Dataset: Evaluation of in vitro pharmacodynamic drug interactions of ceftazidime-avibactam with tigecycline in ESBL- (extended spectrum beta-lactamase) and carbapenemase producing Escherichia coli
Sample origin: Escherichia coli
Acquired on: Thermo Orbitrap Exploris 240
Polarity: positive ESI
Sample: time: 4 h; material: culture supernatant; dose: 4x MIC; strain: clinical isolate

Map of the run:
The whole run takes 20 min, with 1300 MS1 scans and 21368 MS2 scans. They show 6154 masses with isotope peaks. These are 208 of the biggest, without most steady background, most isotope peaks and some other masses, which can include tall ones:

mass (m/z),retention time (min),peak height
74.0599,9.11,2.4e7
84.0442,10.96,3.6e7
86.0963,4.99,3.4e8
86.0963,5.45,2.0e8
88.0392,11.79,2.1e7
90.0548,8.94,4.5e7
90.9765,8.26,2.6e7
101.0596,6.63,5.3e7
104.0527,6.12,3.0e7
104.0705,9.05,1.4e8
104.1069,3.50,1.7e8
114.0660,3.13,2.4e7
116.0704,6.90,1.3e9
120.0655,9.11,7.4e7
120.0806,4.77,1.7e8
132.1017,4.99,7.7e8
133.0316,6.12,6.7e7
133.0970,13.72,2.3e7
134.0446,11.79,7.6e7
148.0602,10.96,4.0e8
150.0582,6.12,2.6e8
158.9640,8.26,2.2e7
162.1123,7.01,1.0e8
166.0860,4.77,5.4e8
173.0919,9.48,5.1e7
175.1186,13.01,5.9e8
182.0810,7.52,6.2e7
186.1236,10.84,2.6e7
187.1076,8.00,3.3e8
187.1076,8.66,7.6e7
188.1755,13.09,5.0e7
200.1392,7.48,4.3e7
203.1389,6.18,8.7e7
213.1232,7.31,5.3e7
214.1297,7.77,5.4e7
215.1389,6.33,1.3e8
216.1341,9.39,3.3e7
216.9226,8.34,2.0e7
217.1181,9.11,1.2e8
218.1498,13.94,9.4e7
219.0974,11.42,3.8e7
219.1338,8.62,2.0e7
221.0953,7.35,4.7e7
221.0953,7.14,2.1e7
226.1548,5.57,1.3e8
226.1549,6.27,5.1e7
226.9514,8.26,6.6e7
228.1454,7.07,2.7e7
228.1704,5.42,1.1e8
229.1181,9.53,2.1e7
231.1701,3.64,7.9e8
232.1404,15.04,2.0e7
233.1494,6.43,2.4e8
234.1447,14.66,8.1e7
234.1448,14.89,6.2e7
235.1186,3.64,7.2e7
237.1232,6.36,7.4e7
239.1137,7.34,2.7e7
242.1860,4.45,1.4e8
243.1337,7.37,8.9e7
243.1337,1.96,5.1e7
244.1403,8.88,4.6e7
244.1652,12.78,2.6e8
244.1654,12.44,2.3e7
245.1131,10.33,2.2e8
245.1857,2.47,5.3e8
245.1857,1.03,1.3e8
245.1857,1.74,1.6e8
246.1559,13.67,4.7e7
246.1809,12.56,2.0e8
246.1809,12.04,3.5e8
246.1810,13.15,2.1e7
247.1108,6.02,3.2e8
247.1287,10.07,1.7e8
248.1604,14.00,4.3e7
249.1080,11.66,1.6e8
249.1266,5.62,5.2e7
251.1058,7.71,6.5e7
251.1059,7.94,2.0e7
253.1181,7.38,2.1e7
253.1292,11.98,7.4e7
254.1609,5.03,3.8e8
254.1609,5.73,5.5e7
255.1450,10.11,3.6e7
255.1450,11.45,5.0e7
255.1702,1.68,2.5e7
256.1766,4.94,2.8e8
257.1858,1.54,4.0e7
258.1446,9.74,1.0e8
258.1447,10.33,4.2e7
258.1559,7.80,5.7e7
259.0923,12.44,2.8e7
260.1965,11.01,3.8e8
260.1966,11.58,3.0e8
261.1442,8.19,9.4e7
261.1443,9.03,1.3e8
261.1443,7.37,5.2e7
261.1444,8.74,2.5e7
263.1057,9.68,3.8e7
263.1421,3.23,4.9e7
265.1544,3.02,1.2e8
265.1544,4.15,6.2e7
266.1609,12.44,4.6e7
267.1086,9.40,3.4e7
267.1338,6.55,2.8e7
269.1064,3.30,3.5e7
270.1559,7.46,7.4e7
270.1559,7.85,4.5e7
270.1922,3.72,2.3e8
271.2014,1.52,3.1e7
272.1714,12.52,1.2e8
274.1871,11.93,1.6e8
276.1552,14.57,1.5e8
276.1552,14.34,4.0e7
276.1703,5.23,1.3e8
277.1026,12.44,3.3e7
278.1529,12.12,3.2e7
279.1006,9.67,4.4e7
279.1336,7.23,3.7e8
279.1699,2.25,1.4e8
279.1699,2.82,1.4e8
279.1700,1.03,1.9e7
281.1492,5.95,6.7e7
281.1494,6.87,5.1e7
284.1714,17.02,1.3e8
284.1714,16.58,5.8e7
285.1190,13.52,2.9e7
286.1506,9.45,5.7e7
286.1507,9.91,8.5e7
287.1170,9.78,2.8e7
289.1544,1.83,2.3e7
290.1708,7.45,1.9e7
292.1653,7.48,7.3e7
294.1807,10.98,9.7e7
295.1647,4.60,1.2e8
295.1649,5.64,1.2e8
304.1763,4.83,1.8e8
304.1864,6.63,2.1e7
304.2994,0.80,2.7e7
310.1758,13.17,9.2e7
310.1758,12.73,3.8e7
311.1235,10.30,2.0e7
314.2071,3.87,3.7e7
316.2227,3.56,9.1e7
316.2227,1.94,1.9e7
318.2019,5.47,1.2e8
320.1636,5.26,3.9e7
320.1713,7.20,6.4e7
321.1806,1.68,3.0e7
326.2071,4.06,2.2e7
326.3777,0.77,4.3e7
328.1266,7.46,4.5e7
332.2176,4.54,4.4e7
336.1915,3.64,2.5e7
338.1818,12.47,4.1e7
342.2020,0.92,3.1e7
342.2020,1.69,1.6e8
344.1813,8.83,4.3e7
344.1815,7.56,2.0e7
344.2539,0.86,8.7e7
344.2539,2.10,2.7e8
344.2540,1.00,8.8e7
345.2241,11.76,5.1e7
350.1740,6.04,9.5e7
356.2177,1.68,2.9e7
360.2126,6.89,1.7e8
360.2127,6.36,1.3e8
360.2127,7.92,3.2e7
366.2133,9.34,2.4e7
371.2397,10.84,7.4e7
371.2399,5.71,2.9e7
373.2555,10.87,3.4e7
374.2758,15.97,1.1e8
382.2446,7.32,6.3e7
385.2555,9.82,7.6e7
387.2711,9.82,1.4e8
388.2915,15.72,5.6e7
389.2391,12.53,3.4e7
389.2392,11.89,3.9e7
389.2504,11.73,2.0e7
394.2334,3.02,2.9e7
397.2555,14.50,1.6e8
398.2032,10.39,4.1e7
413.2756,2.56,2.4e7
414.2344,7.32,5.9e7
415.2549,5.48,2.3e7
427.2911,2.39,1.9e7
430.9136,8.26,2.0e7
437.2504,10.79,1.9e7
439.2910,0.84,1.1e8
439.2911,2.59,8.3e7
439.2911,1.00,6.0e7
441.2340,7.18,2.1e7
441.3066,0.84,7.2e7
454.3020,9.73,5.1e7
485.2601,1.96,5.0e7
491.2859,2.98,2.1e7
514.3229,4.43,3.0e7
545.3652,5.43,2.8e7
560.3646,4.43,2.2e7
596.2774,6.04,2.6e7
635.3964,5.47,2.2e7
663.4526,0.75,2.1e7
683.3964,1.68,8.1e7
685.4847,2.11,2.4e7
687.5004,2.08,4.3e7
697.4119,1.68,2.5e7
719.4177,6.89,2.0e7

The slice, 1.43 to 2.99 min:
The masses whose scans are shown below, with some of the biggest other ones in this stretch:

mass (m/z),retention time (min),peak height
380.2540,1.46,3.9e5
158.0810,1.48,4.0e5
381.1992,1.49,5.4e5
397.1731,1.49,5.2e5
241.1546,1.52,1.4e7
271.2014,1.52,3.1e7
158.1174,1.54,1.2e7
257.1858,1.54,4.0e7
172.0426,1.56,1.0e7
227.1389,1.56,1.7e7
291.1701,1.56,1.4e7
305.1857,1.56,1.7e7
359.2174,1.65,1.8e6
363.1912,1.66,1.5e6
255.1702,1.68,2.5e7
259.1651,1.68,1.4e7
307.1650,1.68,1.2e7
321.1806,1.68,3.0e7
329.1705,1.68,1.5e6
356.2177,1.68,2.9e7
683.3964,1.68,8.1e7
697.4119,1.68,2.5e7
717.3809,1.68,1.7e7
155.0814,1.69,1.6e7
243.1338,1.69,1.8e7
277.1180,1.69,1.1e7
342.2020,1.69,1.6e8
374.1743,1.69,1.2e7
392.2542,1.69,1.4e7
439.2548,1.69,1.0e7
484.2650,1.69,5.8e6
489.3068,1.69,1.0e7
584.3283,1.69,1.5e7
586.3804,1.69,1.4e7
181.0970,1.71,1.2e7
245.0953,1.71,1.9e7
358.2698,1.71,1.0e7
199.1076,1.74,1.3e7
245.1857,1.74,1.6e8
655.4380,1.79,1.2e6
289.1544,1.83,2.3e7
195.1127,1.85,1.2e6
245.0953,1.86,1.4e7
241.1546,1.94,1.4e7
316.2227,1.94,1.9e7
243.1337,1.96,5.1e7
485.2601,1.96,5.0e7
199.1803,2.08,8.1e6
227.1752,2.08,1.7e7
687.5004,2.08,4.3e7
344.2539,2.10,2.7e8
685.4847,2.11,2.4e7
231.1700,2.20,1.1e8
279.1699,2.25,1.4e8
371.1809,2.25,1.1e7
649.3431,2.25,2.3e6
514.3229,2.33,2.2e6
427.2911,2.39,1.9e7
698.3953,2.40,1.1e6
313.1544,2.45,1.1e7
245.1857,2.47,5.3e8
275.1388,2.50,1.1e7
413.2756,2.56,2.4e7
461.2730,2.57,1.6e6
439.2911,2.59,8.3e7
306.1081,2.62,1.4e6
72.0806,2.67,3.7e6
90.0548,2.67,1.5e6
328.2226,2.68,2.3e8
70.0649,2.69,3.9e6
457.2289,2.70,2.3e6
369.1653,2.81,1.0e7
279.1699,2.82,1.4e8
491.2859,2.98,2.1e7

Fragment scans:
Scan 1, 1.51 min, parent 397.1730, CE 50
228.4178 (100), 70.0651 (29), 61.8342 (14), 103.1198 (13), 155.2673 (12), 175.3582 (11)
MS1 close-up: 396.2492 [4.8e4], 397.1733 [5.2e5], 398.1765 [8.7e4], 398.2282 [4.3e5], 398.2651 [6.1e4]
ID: Tentative composition C17H30KN2O6+. This ion alone may not settle the call. Much of the strong signal is not assigned to this ion.

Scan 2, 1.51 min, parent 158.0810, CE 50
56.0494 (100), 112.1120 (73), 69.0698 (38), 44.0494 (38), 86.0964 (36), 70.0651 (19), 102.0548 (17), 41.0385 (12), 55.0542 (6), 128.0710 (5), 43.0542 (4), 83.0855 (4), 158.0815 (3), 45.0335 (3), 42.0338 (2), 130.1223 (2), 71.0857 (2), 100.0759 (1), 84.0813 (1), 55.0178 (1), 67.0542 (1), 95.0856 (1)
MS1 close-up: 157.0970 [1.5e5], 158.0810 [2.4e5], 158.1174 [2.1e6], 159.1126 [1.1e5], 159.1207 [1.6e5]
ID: Likely formula C7H11NO3 ([M+H]+, ion C7H12NO3+). (p = 0.73) The spectrum may be mixed.
Peaks:
41.0385 C3H5+
43.0542 C3H7+
44.0494 C2H6N+
55.0542 C4H7+
56.0494 C3H6N+
69.0698 C5H9+ loss of C2H3NO3
70.0651 C4H8N+ loss of C3H4O3
86.0964 C5H12N+ loss of C2O3
102.0548 C4H8NO2+ loss of C3H4O
128.0710 C6H10NO2+ loss of CH2O
158.0815 C7H12NO3+ (precursor)

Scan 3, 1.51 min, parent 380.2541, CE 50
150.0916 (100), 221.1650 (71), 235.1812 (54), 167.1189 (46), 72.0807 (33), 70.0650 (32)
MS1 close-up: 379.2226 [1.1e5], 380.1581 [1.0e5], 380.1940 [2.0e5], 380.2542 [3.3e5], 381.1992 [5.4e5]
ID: Tentative composition C20H34N3O4+. (p = 0.68) The spectrum may be mixed.
Peaks:
70.0650 C4H8N+
72.0807 C4H10N+
150.0916 C9H12NO+
221.1650 C13H21N2O+
235.1812 C14H23N2O+

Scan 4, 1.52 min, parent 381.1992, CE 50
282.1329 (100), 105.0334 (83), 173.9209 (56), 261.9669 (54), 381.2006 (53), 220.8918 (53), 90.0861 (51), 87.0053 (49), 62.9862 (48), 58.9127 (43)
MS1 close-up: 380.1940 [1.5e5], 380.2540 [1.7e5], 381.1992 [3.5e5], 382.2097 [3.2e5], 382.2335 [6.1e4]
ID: The ion is C17H30N2NaO6+. This scan alone may not settle the call. Much of the strong signal is not assigned to this ion.

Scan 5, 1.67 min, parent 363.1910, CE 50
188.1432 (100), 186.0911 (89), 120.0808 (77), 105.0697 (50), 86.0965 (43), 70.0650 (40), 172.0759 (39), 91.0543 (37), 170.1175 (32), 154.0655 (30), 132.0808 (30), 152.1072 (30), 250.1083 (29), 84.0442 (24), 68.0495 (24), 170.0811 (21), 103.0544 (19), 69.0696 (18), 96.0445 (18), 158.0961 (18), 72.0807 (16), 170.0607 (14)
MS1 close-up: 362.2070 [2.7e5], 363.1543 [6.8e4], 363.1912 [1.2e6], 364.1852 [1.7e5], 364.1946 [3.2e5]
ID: Tentative composition C19H27N2O5+. (p = 0.82).
Peaks:
68.0495 C4H6N+
69.0696 C5H9+
70.0650 C4H8N+
72.0807 C4H10N+
84.0442 C4H6NO+
86.0965 C5H12N+
91.0543 C7H7+
96.0445 C5H6NO+
103.0544 C8H7+
105.0697 C8H9+
120.0808 C8H10N+
132.0808 C9H10N+
152.1072 C9H14NO+
154.0655 C11H8N+
158.0961 C11H12N+
170.0607 C11H8NO+
170.0811 C8H12NO3+
170.1175 C9H16NO2+
172.0759 C11H10NO+
186.0911 C12H12NO+
188.1432 C13H18N+

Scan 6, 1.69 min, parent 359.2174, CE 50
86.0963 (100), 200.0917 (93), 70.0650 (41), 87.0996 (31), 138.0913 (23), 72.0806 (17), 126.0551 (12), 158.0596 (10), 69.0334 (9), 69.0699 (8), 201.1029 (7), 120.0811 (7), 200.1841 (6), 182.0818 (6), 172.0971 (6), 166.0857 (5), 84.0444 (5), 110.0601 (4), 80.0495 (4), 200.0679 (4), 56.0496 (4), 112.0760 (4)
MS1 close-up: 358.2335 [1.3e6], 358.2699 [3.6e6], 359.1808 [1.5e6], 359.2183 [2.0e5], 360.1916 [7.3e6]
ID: Likely formula C17H30N2O6 ([M+H]+, ion C17H31N2O6+). This scan alone may not settle the call. (p = 0.91) The spectrum may be mixed.
Peaks:
56.0496 C3H6N+
69.0334 C4H5O+
69.0699 C5H9+
70.0650 C4H8N+
72.0806 C4H10N+
80.0495 C5H6N+
84.0444 C4H6NO+
86.0963 C5H12N+
110.0601 C6H8NO+
112.0760 C6H10NO+
120.0811 C8H10N+
126.0551 C6H8NO2+
138.0913 C8H12NO+
158.0596 C10H8NO+
166.0857 C9H12NO2+
172.0971 C8H14NO3+
182.0818 C9H12NO3+
200.0917 C9H14NO4+

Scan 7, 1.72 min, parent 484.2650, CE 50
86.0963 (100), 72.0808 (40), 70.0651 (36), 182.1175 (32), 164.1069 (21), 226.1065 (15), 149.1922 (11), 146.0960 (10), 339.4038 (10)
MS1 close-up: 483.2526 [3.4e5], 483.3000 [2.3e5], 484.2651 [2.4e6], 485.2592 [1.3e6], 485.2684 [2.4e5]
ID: Fragments with one fitting formula: 164.1069 C10H14NO+, 146.0960 C10H12N+, 86.0963 C5H12N+, 72.0808 C4H10N+, 70.0651 C4H8N+. Often a marker: 86.0963 (leucine or isoleucine immonium), 70.0651 (proline immonium); isomers are possible. Ranked ion formulas (unconfirmed): C23H38N3O8+ 0.37. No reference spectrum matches.

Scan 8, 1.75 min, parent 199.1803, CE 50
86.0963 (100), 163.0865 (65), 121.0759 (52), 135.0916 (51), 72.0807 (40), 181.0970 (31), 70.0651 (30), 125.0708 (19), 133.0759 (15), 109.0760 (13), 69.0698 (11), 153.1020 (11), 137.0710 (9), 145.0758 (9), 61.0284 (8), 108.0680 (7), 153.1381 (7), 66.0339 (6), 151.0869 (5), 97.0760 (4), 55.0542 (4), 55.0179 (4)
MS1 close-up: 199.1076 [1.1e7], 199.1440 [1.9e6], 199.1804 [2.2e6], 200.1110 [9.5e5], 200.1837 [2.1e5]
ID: Likely formula C11H22N2O ([M+H]+, ion C11H23N2O+). Much of the strong signal is not assigned to this ion. The spectrum may be mixed.

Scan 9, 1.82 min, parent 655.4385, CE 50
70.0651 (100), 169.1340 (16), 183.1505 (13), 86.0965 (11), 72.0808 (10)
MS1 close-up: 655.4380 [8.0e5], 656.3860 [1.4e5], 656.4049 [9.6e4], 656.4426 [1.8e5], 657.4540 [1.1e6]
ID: Tentative composition C32H59N6O8+. (p = 0.76).
Peaks:
70.0651 C4H8N+
72.0808 C4H10N+
86.0965 C5H12N+
169.1340 C9H17N2O+

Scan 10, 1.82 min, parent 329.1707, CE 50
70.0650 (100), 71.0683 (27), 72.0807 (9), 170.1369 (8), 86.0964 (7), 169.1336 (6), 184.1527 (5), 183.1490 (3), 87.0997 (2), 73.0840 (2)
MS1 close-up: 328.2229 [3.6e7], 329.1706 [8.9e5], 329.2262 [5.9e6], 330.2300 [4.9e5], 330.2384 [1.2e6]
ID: Ranked ion formulas (unconfirmed): C15H25N2O6+ 0.52. The first would be C15H24N2O6 as [M+H]+. Under C15H25N2O6+: fragment formulas: 169.1336 C9H17N2O+, 86.0964 C5H12N+, 72.0807 C4H10N+, 70.0650 C4H8N+. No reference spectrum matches. The spectrum may be mixed.

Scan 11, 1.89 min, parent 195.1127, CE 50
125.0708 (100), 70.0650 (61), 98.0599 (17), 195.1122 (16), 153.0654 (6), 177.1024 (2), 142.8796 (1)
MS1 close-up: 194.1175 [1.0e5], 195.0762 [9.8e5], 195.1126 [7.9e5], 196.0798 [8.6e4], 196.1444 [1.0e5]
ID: Likely formula C10H14N2O2 ([M+H]+, ion C10H15N2O2+). (p = 0.76) The spectrum may be mixed.
Ranked candidates for C10H14N2O2 [M+H]+:
O=C1C2CCCN2C(=O)C2CCCN12: 0.47
C=CCC1NC(=O)C2CCCN2C1=O: 0.15
3,6-bis(prop-2-enyl)piperazine-2,5-dione, C=CCC1NC(=O)C(CC=C)NC1=O: 0.06
something else: 0.32
Peaks:
70.0650 C4H8N+
98.0599 C5H8NO+ loss of C5H7NO
125.0708 C6H9N2O+ loss of C4H6O
153.0654 C7H9N2O2+ loss of C3H6
195.1122 C10H15N2O2+ (precursor)

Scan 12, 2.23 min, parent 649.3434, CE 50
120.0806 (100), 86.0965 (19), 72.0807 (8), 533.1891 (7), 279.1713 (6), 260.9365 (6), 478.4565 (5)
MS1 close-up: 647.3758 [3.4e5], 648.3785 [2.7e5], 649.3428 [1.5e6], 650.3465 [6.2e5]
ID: Fragments with one fitting formula: 120.0806 C8H10N+, 86.0965 C5H12N+, 72.0807 C4H10N+. Often a marker: 120.0806 (phenylalanine immonium), 86.0965 (leucine or isoleucine immonium); isomers are possible. No formula scored well. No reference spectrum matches.

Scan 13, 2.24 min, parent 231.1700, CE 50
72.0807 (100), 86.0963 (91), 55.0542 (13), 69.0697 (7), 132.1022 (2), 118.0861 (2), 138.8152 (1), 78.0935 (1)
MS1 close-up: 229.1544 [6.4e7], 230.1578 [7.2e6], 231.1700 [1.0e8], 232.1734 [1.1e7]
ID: [M+H]+ of C11H22N2O3; a weak lead is ValylIsoleucine, CCC(C)C(NC(=O)C(N)C(C)C)C(=O)O or something close to it. (p = 0.55). Likely class: Carboxylic acids and derivatives.
Peaks:
55.0542 C4H7+
69.0697 C5H9+
72.0807 C4H10N+
86.0963 C5H12N+

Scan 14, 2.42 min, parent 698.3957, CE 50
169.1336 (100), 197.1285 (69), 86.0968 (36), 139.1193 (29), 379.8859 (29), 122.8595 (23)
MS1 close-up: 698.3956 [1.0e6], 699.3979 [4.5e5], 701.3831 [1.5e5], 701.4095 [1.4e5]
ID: Fragments with one fitting formula: 169.1336 C9H17N2O+, 86.0968 C5H12N+. Often a marker: 86.0968 (leucine or isoleucine immonium); isomers are possible. No formula scored well. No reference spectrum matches.

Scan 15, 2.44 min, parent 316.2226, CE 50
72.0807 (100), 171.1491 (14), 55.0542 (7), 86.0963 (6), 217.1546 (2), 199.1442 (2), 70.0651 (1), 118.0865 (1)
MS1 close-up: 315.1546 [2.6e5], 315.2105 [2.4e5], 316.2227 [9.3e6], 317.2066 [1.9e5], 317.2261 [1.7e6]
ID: [M+H]+ of C15H29N3O4; probably CC(C)C(N)C(=O)NC(C(=O)NC(C(=O)O)C(C)C)C(C)C or a near isomer. (p = 0.77). Likely class: Polypeptides.
Peaks:
55.0542 C4H7+
72.0807 C4H10N+
86.0963 C5H12N+
171.1491 C9H19N2O+

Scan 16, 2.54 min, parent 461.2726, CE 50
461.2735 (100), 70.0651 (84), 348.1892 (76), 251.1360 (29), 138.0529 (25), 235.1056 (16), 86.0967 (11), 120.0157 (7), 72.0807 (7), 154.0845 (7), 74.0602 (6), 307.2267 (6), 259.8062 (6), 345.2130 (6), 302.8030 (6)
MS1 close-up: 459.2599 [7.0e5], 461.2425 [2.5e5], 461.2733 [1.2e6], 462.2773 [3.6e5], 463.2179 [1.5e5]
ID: Likely formula C22H38N4O5 ([M+Na]+, ion C22H38N4NaO5+). (p = 0.85).
Ranked candidates for C22H38N4O5 [M+Na]+:
CC(C)CC(N)C(=O)N1CCCC1C(=O)N1CCCC1C(=O)NC(CC(C)C)C(=O)O: 0.05
CCC(C)C(N)C(=O)N1CCCC1C(=O)N1CCCC1C(=O)NC(C(=O)O)C(C)CC (in silico): 0.04
CCC(C)C(N)C(=O)N1CCCC1C(=O)N1CCCC1C(=O)NC(CC(C)C)C(=O)O (in silico): 0.04
something else: 0.87
Peaks:
70.0651 C4H8N+
72.0807 C4H10N+
74.0602 C3H8NO+
86.0967 C5H12N+
138.0529 C5H9NNaO2+
154.0845 C6H13NNaO2+
235.1056 C10H16N2NaO3+
251.1360 C11H20N2NaO3+
307.2267 C19H31O3+
345.2130 C15H29N4O5+
348.1892 C16H27N3NaO4+
461.2735 C22H38N4NaO5+ (precursor)

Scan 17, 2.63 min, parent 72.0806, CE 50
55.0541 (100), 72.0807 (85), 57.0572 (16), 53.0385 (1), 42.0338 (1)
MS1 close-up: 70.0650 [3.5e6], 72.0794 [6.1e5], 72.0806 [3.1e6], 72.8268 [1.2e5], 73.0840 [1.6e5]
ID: The ion is C4H10N+. May be an in-source fragment. (p = 1.00).
Peaks:
55.0541 C4H7+ loss of NH3
72.0807 C4H10N+ (precursor)

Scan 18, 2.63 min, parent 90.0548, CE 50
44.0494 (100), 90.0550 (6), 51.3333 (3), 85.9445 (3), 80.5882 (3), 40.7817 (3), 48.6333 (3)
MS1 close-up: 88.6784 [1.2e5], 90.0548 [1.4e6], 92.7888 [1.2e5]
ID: Likely formula C3H7NO2 ([M+H]+, ion C3H8NO2+). This scan alone may not settle the call. (p = 0.78).
Ranked candidates for C3H7NO2 [M+H]+:
Alanine, CC(N)C(=O)O: 0.31
Sarcosine, CNCC(=O)O: 0.03
beta-Alanine, NCCC(=O)O: 0.03
something else: 0.63
Peaks:
44.0494 C2H6N+ loss of CH2O2
90.0550 C3H8NO2+ (precursor)

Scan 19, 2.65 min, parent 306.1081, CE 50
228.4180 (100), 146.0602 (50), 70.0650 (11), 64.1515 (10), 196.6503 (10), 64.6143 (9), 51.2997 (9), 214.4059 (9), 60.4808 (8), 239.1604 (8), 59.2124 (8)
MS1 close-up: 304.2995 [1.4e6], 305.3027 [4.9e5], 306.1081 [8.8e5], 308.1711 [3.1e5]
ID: Likely formula C14H15N3O5 ([M+H]+, ion C14H16N3O5+). Much of the strong signal is not assigned to this ion.

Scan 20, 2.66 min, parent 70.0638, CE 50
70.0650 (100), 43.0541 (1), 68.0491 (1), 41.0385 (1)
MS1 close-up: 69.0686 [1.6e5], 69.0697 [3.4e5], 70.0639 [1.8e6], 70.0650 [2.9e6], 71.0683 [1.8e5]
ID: Tentative composition C4H8N+. (p = 0.88).
Peaks:
41.0385 C3H5+ loss of CH3N
43.0541 C3H7+ loss of HCN
70.0650 C4H8N+ (precursor)

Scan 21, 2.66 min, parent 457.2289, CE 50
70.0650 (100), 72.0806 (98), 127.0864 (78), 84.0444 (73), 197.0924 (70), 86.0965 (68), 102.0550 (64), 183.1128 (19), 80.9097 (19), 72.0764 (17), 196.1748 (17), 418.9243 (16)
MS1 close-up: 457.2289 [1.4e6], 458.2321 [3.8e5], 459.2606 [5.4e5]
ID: Ranked ion formulas (unconfirmed): C20H33N4O8+ 0.51. The first would be C20H32N4O8 as [M+H]+. Under C20H33N4O8+: peaks explained: 197.0924 C9H13N2O3+, 183.1128 C9H15N2O2+, 127.0864 C6H11N2O+, 102.0550 C4H8NO2+, 86.0965 C5H12N+, 84.0444 C4H6NO+, 72.0806 C4H10N+, 70.0650 C4H8N+. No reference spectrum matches.

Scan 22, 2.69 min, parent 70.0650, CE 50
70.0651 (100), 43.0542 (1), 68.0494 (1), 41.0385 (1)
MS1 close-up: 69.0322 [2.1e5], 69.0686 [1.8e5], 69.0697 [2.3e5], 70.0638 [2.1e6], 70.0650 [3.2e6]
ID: The ion is C4H8N+. (p = 0.99).
Peaks:
41.0385 C3H5+ loss of CH3N
43.0542 C3H7+ loss of HCN
70.0651 C4H8N+ (precursor)

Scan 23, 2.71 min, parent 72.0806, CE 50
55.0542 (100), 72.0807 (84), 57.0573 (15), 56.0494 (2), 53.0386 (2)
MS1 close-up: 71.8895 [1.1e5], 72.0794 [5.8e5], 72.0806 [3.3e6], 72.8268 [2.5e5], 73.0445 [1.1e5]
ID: The ion is C4H10N+. May be an in-source fragment. (p = 1.00).
Peaks:
55.0542 C4H7+ loss of NH3
72.0807 C4H10N+ (precursor)

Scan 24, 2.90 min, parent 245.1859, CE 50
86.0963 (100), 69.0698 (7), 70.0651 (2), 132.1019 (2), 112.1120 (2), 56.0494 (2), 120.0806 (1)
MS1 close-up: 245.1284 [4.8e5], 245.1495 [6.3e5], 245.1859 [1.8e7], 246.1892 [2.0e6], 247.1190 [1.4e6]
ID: [M+H]+ of C12H24N2O3; a weak lead is H-Leu-Ile-OH, CCC(C)C(NC(=O)C(N)CC(C)C)C(=O)O or something close to it. (p = 0.57). Likely class: Carboxylic acids and derivatives.
Peaks:
69.0698 C5H9+
86.0963 C5H12N+

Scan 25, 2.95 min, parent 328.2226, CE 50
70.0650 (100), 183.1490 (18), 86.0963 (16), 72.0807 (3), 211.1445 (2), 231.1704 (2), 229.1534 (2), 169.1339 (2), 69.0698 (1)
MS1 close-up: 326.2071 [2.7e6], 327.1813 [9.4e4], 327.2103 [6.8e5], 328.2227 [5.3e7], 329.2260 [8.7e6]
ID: Likely formula C16H29N3O4 ([M+H]+, ion C16H30N3O4+). (p = 0.92).
Ranked candidates for C16H29N3O4 [M+H]+:
Ile-Pro-Val, CCC(C)C(N)C(=O)N1CCCC1C(=O)NC(C(=O)O)C(C)C: 0.28
Leu-Pro-Val, CC(C)CC(N)C(=O)N1CCCC1C(=O)NC(C(=O)O)C(C)C: 0.10
CCC(C)C(NC(=O)C1CCCN1C(=O)C(N)C(C)C)C(=O)O: 0.03
something else: 0.59
Peaks:
70.0650 C4H8N+
86.0963 C5H12N+
183.1490 C10H19N2O+

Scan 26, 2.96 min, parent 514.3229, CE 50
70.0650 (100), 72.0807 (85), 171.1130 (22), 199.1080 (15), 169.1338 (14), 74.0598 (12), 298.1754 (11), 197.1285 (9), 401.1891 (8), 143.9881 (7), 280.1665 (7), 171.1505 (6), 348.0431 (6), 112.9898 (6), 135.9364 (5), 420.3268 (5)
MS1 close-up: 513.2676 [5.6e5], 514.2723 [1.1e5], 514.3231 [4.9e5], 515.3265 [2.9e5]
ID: Fragments with one fitting formula: 171.1130 C8H15N2O2+, 169.1338 C9H17N2O+, 74.0598 C3H8NO+, 72.0807 C4H10N+, 70.0650 C4H8N+. Often a marker: 70.0650 (proline immonium); isomers are possible. No formula scored well. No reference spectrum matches.

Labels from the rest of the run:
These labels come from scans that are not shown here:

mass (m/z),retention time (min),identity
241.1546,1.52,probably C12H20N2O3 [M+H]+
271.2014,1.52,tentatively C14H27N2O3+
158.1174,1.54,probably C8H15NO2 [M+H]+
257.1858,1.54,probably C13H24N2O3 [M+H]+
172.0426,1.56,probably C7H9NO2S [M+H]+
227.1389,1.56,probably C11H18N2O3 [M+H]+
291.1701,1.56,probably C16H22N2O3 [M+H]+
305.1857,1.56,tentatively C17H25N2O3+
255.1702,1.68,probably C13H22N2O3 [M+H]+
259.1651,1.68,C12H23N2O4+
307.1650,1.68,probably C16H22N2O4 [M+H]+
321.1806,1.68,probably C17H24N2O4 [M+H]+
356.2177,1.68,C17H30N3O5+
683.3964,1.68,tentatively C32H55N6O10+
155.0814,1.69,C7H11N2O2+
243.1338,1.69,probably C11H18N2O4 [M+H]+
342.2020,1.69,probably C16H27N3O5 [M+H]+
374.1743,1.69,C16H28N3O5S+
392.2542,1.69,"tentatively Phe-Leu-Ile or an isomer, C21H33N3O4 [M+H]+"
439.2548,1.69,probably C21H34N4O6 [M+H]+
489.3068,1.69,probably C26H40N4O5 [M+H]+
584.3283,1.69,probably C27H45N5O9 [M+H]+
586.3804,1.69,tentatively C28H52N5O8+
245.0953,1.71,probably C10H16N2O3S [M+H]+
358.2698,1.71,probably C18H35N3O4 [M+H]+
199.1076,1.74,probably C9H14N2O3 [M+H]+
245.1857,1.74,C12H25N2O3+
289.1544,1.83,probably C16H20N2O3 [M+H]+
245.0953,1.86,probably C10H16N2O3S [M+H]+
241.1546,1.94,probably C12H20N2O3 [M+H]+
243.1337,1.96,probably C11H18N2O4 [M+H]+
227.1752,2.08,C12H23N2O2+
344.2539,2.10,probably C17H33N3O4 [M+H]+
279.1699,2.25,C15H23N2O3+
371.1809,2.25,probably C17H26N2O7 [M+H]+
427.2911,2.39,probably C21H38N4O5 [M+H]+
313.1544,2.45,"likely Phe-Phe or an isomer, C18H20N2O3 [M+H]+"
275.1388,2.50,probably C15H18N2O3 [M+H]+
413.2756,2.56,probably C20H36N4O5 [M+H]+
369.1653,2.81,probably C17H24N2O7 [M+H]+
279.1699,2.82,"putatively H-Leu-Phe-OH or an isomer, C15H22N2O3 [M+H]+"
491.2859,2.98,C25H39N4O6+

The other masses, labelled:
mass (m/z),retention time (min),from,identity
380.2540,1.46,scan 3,tentatively C20H34N3O4+ (the spectrum may be mixed)
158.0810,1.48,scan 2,probably C7H11NO3 [M+H]+ (the spectrum may be mixed)
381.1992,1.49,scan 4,probably C17H30N2NaO6+ (the spectrum may be mixed)
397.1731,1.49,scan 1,tentatively C17H30KN2O6+ (the spectrum may be mixed)
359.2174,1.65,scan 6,probably C17H30N2O6 [M+H]+ (the spectrum may be mixed)
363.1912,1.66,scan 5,tentatively C19H27N2O5+
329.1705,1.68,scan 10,unknown
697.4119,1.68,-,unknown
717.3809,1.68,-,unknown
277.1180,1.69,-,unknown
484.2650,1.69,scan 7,unknown
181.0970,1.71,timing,probably [M+H-H2O]+ of the molecule that gives 199.1076 (C9H14N2O3)
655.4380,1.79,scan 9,tentatively C32H59N6O8+
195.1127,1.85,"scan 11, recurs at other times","probably C10H14N2O2 [M+H]+ (the spectrum may be mixed) (perhaps background, or a peak's tail)"
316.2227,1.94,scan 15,"likely CC(C)C(N)C(=O)NC(C(=O)NC(C(=O)O)C(C)C)C(C)C or an isomer, C15H29N3O4 [M+H]+"
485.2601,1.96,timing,probably [2M+H]+ of the molecule that gives 243.1337 (C11H18N2O4)
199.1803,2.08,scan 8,probably C11H22N2O [M+H]+ (the spectrum may be mixed)
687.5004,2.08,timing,probably [2M+H]+ of the molecule that gives 344.2539 (C17H33N3O4)
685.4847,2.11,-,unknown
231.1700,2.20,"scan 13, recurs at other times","tentatively ValylIsoleucine or an isomer, C11H22N2O3 [M+H]+ (perhaps background, or a peak's tail)"
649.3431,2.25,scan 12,unknown
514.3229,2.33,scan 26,unknown
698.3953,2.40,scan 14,unknown
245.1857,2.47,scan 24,"tentatively H-Leu-Ile-OH or an isomer, C12H24N2O3 [M+H]+"
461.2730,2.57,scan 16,probably C22H38N4O5 [M+Na]+
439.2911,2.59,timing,probably [M+H]+ of the molecule that gives 461.2730 (C22H38N4O5)
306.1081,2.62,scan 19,probably C14H15N3O5 [M+H]+ (the spectrum may be mixed)
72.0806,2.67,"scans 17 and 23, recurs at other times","C4H10N+ (perhaps background, or a peak's tail)"
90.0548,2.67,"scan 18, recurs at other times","probably C3H7NO2 [M+H]+ (perhaps background, or a peak's tail)"
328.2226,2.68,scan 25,probably C16H29N3O4 [M+H]+
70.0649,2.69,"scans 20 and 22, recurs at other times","tentatively C4H8N+ (perhaps background, or a peak's tail)"
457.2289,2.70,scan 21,unknown

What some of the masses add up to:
- At 1.74 min, 2 masses probably come from one molecule, C9H14N2O3: 199.1076 [M+H]+ and 181.0970 [M+H-H2O]+.
- At 1.96 min, 2 masses probably come from one molecule, C11H18N2O4: 243.1337 [M+H]+ and 485.2601 [2M+H]+.
- At 2.10 min, 2 masses probably come from one molecule, C17H33N3O4: 344.2539 [M+H]+ and 687.5004 [2M+H]+.
- At 2.57 min, 2 masses probably come from one molecule, C22H38N4O5: 461.2730 [M+Na]+ and 439.2911 [M+H]+.